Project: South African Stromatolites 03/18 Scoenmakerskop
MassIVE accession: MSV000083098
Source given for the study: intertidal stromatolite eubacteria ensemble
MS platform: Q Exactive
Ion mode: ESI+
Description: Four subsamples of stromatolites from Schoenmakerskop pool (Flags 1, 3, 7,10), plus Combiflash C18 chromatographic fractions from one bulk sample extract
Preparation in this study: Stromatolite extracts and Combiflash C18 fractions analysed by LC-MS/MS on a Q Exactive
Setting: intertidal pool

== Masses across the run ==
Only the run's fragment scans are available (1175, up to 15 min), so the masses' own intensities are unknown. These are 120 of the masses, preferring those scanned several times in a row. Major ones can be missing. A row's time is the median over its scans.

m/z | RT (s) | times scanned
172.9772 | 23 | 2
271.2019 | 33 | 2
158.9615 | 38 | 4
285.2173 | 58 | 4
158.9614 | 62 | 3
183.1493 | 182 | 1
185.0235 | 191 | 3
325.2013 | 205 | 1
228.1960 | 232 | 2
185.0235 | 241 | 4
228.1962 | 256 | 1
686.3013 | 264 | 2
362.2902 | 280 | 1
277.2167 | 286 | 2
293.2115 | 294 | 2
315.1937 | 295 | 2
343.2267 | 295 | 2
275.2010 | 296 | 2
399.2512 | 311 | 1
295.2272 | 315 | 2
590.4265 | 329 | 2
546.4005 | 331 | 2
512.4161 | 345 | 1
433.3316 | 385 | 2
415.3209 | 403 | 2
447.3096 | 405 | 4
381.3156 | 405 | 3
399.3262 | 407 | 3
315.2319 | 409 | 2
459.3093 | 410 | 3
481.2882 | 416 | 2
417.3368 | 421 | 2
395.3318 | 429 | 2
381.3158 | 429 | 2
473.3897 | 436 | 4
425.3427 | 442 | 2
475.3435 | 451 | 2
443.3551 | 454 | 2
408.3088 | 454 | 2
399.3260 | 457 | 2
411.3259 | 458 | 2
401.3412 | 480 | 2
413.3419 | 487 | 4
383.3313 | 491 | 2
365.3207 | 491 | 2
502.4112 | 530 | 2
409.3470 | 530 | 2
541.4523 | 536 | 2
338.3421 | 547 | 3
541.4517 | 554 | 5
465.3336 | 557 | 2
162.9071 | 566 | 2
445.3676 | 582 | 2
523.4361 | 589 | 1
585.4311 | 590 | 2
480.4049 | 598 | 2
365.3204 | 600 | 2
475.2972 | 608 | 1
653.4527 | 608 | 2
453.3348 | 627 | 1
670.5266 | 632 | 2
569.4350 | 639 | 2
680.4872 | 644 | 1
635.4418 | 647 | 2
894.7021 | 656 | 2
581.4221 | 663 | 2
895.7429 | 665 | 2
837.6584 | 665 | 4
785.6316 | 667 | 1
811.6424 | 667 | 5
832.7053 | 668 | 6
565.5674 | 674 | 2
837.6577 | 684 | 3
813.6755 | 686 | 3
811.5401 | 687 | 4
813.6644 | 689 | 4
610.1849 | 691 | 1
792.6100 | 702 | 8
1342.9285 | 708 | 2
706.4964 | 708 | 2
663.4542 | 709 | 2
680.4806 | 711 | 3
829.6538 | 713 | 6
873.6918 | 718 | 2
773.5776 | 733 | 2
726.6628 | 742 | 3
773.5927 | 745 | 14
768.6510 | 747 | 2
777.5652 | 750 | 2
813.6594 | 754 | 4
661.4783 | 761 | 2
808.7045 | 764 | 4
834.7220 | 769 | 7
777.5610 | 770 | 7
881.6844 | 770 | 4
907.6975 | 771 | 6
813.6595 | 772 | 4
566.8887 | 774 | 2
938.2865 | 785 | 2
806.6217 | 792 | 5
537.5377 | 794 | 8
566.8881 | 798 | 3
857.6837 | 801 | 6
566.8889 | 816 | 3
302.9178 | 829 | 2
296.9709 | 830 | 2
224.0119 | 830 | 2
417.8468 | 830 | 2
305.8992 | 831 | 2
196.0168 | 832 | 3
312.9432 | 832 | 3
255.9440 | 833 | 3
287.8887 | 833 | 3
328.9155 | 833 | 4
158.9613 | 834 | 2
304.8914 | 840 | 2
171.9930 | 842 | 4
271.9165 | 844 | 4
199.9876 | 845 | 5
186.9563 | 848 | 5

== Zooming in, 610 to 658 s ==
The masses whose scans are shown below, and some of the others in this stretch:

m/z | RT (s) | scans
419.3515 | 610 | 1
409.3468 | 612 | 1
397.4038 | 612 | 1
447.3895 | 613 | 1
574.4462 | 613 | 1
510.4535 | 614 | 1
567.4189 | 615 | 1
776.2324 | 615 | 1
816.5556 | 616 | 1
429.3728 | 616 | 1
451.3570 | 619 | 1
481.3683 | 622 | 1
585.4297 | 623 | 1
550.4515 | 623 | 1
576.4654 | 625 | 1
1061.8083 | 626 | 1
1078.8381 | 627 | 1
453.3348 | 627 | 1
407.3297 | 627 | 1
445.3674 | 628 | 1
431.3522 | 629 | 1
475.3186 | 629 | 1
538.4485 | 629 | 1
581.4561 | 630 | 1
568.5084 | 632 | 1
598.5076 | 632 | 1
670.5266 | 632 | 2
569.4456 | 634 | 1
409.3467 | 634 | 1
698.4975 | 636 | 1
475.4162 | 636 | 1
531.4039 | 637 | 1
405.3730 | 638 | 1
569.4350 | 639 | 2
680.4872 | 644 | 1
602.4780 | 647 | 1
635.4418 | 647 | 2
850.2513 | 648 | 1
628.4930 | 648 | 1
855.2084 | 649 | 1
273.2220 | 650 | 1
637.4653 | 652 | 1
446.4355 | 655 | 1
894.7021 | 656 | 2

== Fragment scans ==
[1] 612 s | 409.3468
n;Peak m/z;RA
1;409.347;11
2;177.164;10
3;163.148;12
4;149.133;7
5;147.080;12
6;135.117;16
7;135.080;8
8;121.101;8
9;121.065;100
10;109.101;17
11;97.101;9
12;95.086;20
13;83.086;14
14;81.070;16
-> Composition C29H45O+; not identified further. (p = 1.00). Likely class: Steroids and steroid derivatives.
Assigned peaks: 409.347 = precursor; 177.164 = C13H21+; 163.148 = C12H19+; 149.133 = C11H17+; 147.080 = C10H11O+; 135.117 = C10H15+; 135.080 = C9H11O+; 121.101 = C9H13+; 121.065 = C8H9O+; 109.101 = C8H13+; 97.101 = C7H13+; 95.086 = C7H11+; 83.086 = C6H11+; 81.070 = C6H9+

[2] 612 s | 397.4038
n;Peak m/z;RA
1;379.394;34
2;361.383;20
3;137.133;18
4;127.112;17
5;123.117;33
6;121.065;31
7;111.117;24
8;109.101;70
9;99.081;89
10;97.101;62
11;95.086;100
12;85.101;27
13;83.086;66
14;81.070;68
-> Composition C26H53O2+; not identified further. (p = 1.00).
Assigned peaks: 379.394 = C26H51O+; 361.383 = C26H49+; 137.133 = C10H17+; 127.112 = C8H15O+; 123.117 = C9H15+; 111.117 = C8H15+; 109.101 = C8H13+; 99.081 = C6H11O+; 97.101 = C7H13+; 95.086 = C7H11+; 85.101 = C6H13+; 83.086 = C6H11+; 81.070 = C6H9+

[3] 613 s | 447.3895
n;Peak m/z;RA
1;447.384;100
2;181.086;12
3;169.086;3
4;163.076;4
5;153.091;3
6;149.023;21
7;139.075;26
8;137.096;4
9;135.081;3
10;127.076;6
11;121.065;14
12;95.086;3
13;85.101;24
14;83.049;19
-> Fragments with one fitting formula: 153.091 C9H13O2+, 137.096 C9H13O+, 135.081 C9H11O+, 127.076 C7H11O2+, 121.065 C8H9O+, 95.086 C7H11+, 85.101 C6H13+, 83.049 C5H7O+.

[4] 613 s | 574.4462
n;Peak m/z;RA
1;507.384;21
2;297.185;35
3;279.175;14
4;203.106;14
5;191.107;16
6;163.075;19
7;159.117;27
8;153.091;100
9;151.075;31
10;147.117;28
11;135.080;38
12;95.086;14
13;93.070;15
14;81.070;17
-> Candidate ion formulas, none certain: C35H60NO5+, score 0.67. If right, neutral C35H56O5, [M+NH4]+. Under C35H60NO5+: fragment formulas: 507.384 C34H51O3+, 297.185 C20H25O2+, 279.175 C20H23O+, 203.106 C13H15O2+, 191.107 C12H15O2+, 163.075 C10H11O2+, 159.117 C12H15+, 153.091 C9H13O2+, 151.075 C9H11O2+, 147.117 C11H15+, 135.080 C9H11O+, 95.086 C7H11+, 93.070 C7H9+, 81.070 C6H9+.

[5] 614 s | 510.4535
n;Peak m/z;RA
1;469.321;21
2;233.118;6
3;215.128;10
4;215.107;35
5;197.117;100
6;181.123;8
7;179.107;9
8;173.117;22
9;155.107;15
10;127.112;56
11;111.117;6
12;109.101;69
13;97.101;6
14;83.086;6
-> Candidate ion formulas, none certain: C31H60NO4+, score 0.62. Under C31H60NO4+: assigned ions: 215.128 C11H19O4+, 197.117 C11H17O3+, 181.123 C11H17O2+, 179.107 C11H15O2+, 173.117 C9H17O3+, 155.107 C9H15O2+, 127.112 C8H15O+, 111.117 C8H15+, 109.101 C8H13+, 97.101 C7H13+, 83.086 C6H11+.

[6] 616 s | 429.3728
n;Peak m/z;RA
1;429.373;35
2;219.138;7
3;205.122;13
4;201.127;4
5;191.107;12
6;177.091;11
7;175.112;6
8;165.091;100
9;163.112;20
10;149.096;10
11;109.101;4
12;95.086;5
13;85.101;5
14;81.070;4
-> Composition C29H49O2+; not identified further. (p = 0.99). Likely class: Prenol lipids.
Assigned peaks: 429.373 = precursor; 219.138 = C14H19O2+; 205.122 = C13H17O2+; 191.107 = C12H15O2+; 177.091 = C11H13O2+; 175.112 = C12H15O+; 165.091 = C10H13O2+; 163.112 = C11H15O+; 149.096 = C10H13O+; 95.086 = C7H11+; 85.101 = C6H13+; 81.070 = C6H9+

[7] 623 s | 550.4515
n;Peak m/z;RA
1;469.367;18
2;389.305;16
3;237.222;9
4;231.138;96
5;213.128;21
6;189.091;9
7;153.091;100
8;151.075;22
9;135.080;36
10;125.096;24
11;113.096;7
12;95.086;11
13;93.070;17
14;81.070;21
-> Fragments with one fitting formula: 135.080 C9H11O+, 125.096 C8H13O+, 113.096 C7H13O+, 95.086 C7H11+, 93.070 C7H9+, 81.070 C6H9+.

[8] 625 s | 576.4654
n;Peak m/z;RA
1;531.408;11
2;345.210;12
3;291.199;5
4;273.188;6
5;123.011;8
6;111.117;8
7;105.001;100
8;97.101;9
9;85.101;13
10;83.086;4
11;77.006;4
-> Ion C32H66NO5S+, likely [M+NH4]+ of C32H62O5S; structure open. (p = 0.95).
Assigned peaks: 531.408 = C30H59O5S+; 291.199 = C15H31O3S+; 273.188 = C15H29O2S+; 123.011 = C3H7O3S+; 111.117 = C8H15+; 105.001 = C3H5O2S+; 97.101 = C7H13+; 85.101 = C6H13+; 83.086 = C6H11+

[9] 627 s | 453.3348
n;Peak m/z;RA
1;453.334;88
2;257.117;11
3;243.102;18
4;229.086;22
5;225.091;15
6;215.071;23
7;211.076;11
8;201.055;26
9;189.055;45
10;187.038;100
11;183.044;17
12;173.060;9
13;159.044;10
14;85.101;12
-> Ion formula probably C30H45O3+. A better scan would help confirm this. (p = 0.54).
Possible structures for C30H44O3 [M+H]+ (probability): 12% CC(=CCC1=C(O)c2ccccc2C(=O)C1=O)CCCC(C)CCCC(C)CCCC(C)C; 88% none of these
Assigned peaks: 453.334 = precursor; 257.117 = C16H17O3+; 243.102 = C15H15O3+; 229.086 = C14H13O3+; 225.091 = C15H13O2+; 215.071 = C13H11O3+; 211.076 = C14H11O2+; 201.055 = C12H9O3+; 189.055 = C11H9O3+; 187.038 = C11H7O3+; 183.044 = C12H7O2+; 173.060 = C11H9O2+; 159.044 = C10H7O2+; 85.101 = C6H13+

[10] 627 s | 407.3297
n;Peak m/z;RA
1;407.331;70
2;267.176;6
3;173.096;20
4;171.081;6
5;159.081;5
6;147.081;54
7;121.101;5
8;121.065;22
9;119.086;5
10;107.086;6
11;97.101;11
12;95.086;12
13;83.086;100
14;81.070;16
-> Ion formula probably C29H43O+. (p = 0.88). Likely class: Steroids and steroid derivatives.
Possible structures (probability): 8% CCC(C=CC(C)C1CCC2C3C=CC4=CC(=O)C=CC4(C)C3CCC12C)C(C)C as [M+H]+; 3% CCC(O)(C=CC(C)C1CCC2C3CCC4=CC(=O)C=CC4(C)C3CCC12C)C(C)C as [M+H-H2O]+ (in silico); 89% none of these
Assigned peaks: 407.331 = precursor; 173.096 = C12H13O+; 171.081 = C12H11O+; 159.081 = C11H11O+; 147.081 = C10H11O+; 121.101 = C9H13+; 121.065 = C8H9O+; 119.086 = C9H11+; 107.086 = C8H11+; 97.101 = C7H13+; 95.086 = C7H11+; 83.086 = C6H11+; 81.070 = C6H9+

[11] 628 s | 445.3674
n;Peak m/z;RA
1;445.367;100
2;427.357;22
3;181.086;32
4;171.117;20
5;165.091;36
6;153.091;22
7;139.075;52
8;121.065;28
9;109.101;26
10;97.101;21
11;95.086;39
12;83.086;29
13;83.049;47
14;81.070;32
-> Composition C29H49O3+; not identified further. (p = 0.99).
Assigned peaks: 445.367 = precursor; 427.357 = C29H47O2+; 181.086 = C10H13O3+; 171.117 = C13H15+; 165.091 = C10H13O2+; 153.091 = C9H13O2+; 139.075 = C8H11O2+; 121.065 = C8H9O+; 109.101 = C8H13+; 97.101 = C7H13+; 95.086 = C7H11+; 83.086 = C6H11+; 83.049 = C5H7O+; 81.070 = C6H9+

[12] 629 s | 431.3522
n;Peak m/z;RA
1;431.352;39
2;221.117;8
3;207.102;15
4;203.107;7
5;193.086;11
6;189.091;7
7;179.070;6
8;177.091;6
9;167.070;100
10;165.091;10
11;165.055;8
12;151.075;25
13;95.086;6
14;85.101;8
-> Composition C28H47O3+; not identified further. (p = 0.99).
Assigned peaks: 431.352 = precursor; 221.117 = C13H17O3+; 207.102 = C12H15O3+; 203.107 = C13H15O2+; 193.086 = C11H13O3+; 189.091 = C12H13O2+; 179.070 = C10H11O3+; 177.091 = C11H13O2+; 167.070 = C9H11O3+; 165.091 = C10H13O2+; 165.055 = C9H9O3+; 151.075 = C9H11O2+; 95.086 = C7H11+; 85.101 = C6H13+

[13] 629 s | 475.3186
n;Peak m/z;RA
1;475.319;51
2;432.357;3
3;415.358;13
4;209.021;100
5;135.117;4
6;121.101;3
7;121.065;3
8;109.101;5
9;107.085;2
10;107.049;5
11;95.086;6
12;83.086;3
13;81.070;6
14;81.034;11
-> Ion C30H44NaO3+, likely [M+Na]+ of C30H44O3; structure open. This ion alone may not settle the call. (p = 0.76).
Assigned peaks: 475.319 = precursor; 209.021 = C11H6NaO3+; 109.101 = C8H13+; 107.049 = C7H7O+; 95.086 = C7H11+; 81.070 = C6H9+; 81.034 = C5H5O+

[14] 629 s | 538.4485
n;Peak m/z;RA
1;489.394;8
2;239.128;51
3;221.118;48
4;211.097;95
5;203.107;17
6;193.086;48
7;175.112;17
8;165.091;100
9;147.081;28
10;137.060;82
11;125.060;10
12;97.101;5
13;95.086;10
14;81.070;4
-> Candidate ion formulas, none certain: C32H60NO5+, score 0.65. If right, neutral C32H56O5, [M+NH4]+. Under C32H60NO5+: assigned product ions: 489.394 C31H53O4+, 239.128 C13H19O4+, 221.118 C13H17O3+, 211.097 C11H15O4+, 203.107 C13H15O2+, 193.086 C11H13O3+, 175.112 C12H15O+, 165.091 C10H13O2+, 147.081 C10H11O+, 137.060 C8H9O2+, 125.060 C7H9O2+, 97.101 C7H13+, 95.086 C7H11+, 81.070 C6H9+.

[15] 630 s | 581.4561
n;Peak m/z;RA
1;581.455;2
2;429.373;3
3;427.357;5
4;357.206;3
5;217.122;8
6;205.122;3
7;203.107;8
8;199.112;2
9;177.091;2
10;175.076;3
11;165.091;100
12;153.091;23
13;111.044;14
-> Candidate ion formulas, none certain: C38H61O4+, score 0.66. Under C38H61O4+: fragments: 427.357 C29H47O2+, 217.122 C14H17O2+, 203.107 C13H15O2+, 165.091 C10H13O2+, 153.091 C9H13O2+, 111.044 C6H7O2+.

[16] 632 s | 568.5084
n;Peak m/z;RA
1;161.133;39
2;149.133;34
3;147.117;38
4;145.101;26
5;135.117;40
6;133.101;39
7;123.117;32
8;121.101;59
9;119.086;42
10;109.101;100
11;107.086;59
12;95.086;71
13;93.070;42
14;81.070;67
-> Ion C38H66NO2+, likely [M+NH4]+ of C38H62O2; structure open. (p = 0.81).
Assigned peaks: 161.133 = C12H17+; 149.133 = C11H17+; 147.117 = C11H15+; 145.101 = C11H13+; 135.117 = C10H15+; 133.101 = C10H13+; 123.117 = C9H15+; 121.101 = C9H13+; 119.086 = C9H11+; 109.101 = C8H13+; 107.086 = C8H11+; 95.086 = C7H11+; 93.070 = C7H9+; 81.070 = C6H9+

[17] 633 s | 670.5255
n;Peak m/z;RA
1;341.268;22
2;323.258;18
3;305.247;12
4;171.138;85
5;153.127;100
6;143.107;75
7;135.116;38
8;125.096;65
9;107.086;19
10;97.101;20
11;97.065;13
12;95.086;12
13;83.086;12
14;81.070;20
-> Ion C38H72NO8+, likely [M+NH4]+ of C38H68O8; structure open. (p = 0.86).
Assigned peaks: 341.268 = C20H37O4+; 323.258 = C20H35O3+; 305.247 = C20H33O2+; 171.138 = C10H19O2+; 153.127 = C10H17O+; 143.107 = C8H15O2+; 135.116 = C10H15+; 125.096 = C8H13O+; 107.086 = C8H11+; 97.101 = C7H13+; 97.065 = C6H9O+; 95.086 = C7H11+; 83.086 = C6H11+; 81.070 = C6H9+

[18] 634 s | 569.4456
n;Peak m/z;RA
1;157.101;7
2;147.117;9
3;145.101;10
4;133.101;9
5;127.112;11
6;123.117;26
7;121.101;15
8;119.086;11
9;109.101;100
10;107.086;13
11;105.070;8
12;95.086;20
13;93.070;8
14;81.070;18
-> Fragments with one fitting formula: 157.101 C12H13+, 147.117 C11H15+, 145.101 C11H13+, 133.101 C10H13+, 127.112 C8H15O+, 123.117 C9H15+, 121.101 C9H13+, 119.086 C9H11+, 109.101 C8H13+, 107.086 C8H11+, 105.070 C8H9+, 95.086 C7H11+, 93.070 C7H9+, 81.070 C6H9+. Candidate ion formulas, none certain: C32H62N2O4P+, score 0.25.

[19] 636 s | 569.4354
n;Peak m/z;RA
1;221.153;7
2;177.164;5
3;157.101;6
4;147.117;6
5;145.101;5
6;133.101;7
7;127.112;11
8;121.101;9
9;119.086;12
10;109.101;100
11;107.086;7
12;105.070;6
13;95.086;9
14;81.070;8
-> Composition C40H57O2+; not identified further. (p = 1.00). Likely class: Prenol lipids.
Assigned peaks: 221.153 = C14H21O2+; 177.164 = C13H21+; 157.101 = C12H13+; 147.117 = C11H15+; 145.101 = C11H13+; 133.101 = C10H13+; 127.112 = C8H15O+; 121.101 = C9H13+; 119.086 = C9H11+; 109.101 = C8H13+; 107.086 = C8H11+; 105.070 = C8H9+; 95.086 = C7H11+; 81.070 = C6H9+

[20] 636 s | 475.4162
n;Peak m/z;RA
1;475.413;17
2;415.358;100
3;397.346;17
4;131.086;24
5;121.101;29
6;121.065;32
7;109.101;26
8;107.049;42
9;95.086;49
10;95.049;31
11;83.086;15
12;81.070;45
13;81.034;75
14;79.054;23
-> Formula C31H54O3 ([M+H]+), rings plus double bonds: 5. No structure assigned.
Assigned peaks: 475.413 = precursor; 415.358 = C28H47O2+; 397.346 = C28H45O+; 131.086 = C10H11+; 121.101 = C9H13+; 121.065 = C8H9O+; 109.101 = C8H13+; 107.049 = C7H7O+; 95.086 = C7H11+; 95.049 = C6H7O+; 83.086 = C6H11+; 81.070 = C6H9+; 81.034 = C5H5O+; 79.054 = C6H7+

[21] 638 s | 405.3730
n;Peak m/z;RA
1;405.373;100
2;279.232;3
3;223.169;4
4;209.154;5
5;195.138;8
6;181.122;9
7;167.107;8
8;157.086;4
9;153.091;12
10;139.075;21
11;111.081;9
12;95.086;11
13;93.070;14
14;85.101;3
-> Formula only (level 4): ion C27H49O2+; adduct uncertain.
Assigned peaks: 405.373 = precursor; 279.232 = C18H31O2+; 223.169 = C14H23O2+; 209.154 = C13H21O2+; 195.138 = C12H19O2+; 181.122 = C11H17O2+; 167.107 = C10H15O2+; 153.091 = C9H13O2+; 139.075 = C8H11O2+; 111.081 = C7H11O+; 95.086 = C7H11+; 93.070 = C7H9+; 85.101 = C6H13+

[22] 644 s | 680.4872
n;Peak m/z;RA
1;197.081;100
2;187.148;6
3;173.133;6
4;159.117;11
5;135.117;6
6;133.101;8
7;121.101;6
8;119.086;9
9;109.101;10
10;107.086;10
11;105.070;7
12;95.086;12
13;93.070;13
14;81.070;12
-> Ion formula probably C42H66NO6+. (p = 0.53).
Assigned peaks: 197.081 = C10H13O4+; 187.148 = C14H19+; 173.133 = C13H17+; 159.117 = C12H15+; 135.117 = C10H15+; 133.101 = C10H13+; 121.101 = C9H13+; 119.086 = C9H11+; 109.101 = C8H13+; 107.086 = C8H11+; 105.070 = C8H9+; 95.086 = C7H11+; 93.070 = C7H9+; 81.070 = C6H9+

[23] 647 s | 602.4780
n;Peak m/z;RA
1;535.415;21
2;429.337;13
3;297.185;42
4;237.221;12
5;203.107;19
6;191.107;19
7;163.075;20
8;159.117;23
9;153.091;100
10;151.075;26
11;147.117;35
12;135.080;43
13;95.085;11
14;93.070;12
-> Ion C37H64NO5+, likely [M+NH4]+ of C37H60O5; structure open. (p = 0.98).
Assigned peaks: 535.415 = C36H55O3+; 429.337 = C28H45O3+; 297.185 = C20H25O2+; 237.221 = C16H29O+; 203.107 = C13H15O2+; 191.107 = C12H15O2+; 163.075 = C10H11O2+; 159.117 = C12H15+; 153.091 = C9H13O2+; 151.075 = C9H11O2+; 147.117 = C11H15+; 135.080 = C9H11O+; 95.085 = C7H11+; 93.070 = C7H9+

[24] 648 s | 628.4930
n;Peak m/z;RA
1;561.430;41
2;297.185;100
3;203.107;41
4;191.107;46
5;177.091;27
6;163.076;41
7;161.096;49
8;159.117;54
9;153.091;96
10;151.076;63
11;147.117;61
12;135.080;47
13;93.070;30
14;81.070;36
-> Candidate ion formulas, none certain: C39H66NO5+, score 0.51. If right, neutral C39H62O5, [M+NH4]+. Under C39H66NO5+: assigned product ions: 561.430 C38H57O3+, 297.185 C20H25O2+, 203.107 C13H15O2+, 191.107 C12H15O2+, 177.091 C11H13O2+, 163.076 C10H11O2+, 161.096 C11H13O+, 159.117 C12H15+, 153.091 C9H13O2+, 151.076 C9H11O2+, 147.117 C11H15+, 135.080 C9H11O+, 93.070 C7H9+, 81.070 C6H9+.

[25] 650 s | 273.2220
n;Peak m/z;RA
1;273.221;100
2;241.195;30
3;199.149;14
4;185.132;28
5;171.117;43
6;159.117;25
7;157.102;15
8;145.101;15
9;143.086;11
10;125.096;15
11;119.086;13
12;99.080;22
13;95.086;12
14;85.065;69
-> Composition C19H29O+; not identified further. (p = 0.99).
Assigned peaks: 273.221 = precursor; 241.195 = C18H25+; 199.149 = C15H19+; 185.132 = C14H17+; 171.117 = C13H15+; 159.117 = C12H15+; 157.102 = C12H13+; 145.101 = C11H13+; 143.086 = C11H11+; 125.096 = C8H13O+; 119.086 = C9H11+; 99.080 = C6H11O+; 95.086 = C7H11+; 85.065 = C5H9O+

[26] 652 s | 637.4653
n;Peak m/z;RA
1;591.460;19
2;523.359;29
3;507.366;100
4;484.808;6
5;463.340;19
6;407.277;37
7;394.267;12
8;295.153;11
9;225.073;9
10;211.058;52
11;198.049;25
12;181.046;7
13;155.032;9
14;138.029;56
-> Mass differences fit CH2O2 to 591.460.

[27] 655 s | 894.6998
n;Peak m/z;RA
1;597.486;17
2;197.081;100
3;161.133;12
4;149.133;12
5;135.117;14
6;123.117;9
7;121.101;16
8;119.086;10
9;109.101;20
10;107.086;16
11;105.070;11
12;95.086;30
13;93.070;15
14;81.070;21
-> Fragments with one fitting formula: 161.133 C12H17+, 149.133 C11H17+, 135.117 C10H15+, 123.117 C9H15+, 121.101 C9H13+, 119.086 C9H11+, 109.101 C8H13+, 107.086 C8H11+, 105.070 C8H9+, 95.086 C7H11+, 93.070 C7H9+, 81.070 C6H9+.

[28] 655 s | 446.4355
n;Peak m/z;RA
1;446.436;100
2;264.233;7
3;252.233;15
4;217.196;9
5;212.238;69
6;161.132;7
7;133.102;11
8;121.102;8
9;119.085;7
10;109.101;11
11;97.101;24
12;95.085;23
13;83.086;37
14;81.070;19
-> Ion formula probably C30H56NO+. (p = 0.83).
Assigned peaks: 446.436 = precursor; 264.233 = C17H30NO+; 252.233 = C16H30NO+; 217.196 = C16H25+; 212.238 = C14H30N+; 161.132 = C12H17+; 133.102 = C10H13+; 121.102 = C9H13+; 119.085 = C9H11+; 109.101 = C8H13+; 97.101 = C7H13+; 95.085 = C7H11+; 83.086 = C6H11+; 81.070 = C6H9+

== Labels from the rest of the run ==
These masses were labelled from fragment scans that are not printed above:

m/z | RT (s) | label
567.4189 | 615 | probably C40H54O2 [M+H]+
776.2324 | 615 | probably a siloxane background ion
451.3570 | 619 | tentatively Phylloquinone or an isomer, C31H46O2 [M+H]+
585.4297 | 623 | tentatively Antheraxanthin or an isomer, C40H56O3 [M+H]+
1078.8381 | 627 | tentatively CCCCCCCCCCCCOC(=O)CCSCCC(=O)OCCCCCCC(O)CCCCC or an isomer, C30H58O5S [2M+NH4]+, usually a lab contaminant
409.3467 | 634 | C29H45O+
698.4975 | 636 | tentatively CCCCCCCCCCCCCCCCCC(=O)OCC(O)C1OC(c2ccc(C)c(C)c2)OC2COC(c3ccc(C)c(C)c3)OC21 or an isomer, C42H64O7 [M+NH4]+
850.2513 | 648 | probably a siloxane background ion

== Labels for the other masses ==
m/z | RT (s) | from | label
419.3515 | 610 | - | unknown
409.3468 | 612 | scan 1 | C29H45O+
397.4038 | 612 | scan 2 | C26H53O2+
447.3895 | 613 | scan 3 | unknown
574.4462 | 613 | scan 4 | unknown
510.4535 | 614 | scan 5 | unknown
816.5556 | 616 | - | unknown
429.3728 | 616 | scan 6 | C29H49O2+
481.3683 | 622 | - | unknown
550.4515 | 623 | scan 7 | unknown
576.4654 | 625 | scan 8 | probably C32H62O5S [M+NH4]+
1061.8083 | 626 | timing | probably [2M+H]+ of the molecule that gives 1078.8381 (tentatively CCCCCCCCCCCCOC(=O)CCSCCC(=O)OCCCCCCC(O)CCCCC or an isomer), usually a lab contaminant
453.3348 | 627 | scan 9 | tentatively C30H45O3+
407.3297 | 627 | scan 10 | tentatively C29H43O+
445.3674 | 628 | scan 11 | C29H49O3+
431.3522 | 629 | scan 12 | C28H47O3+
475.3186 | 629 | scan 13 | probably C30H44O3 [M+Na]+
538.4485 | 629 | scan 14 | unknown
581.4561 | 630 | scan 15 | unknown
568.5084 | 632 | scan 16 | probably C38H62O2 [M+NH4]+
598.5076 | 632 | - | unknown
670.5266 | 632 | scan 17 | probably C38H68O8 [M+NH4]+
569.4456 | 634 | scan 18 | unknown
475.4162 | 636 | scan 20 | probably C31H54O3 [M+H]+
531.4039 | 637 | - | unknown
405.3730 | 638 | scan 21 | C27H49O2+
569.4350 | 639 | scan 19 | C40H57O2+
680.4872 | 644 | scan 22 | tentatively C42H66NO6+
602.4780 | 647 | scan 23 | probably C37H60O5 [M+NH4]+
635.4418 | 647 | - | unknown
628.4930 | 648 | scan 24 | unknown
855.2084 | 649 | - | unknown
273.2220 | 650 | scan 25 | C19H29O+
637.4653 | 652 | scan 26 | unknown
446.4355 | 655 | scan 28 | tentatively C30H56NO+
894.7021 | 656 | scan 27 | unknown

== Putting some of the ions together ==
- At 627 s, 2 masses probably come from one molecule, tentatively CCCCCCCCCCCCOC(=O)CCSCCC(=O)OCCCCCCC(O)CCCCC or an isomer (C30H58O5S), usually a lab contaminant: 1078.8381 [2M+NH4]+ and 1061.8083 [2M+H]+.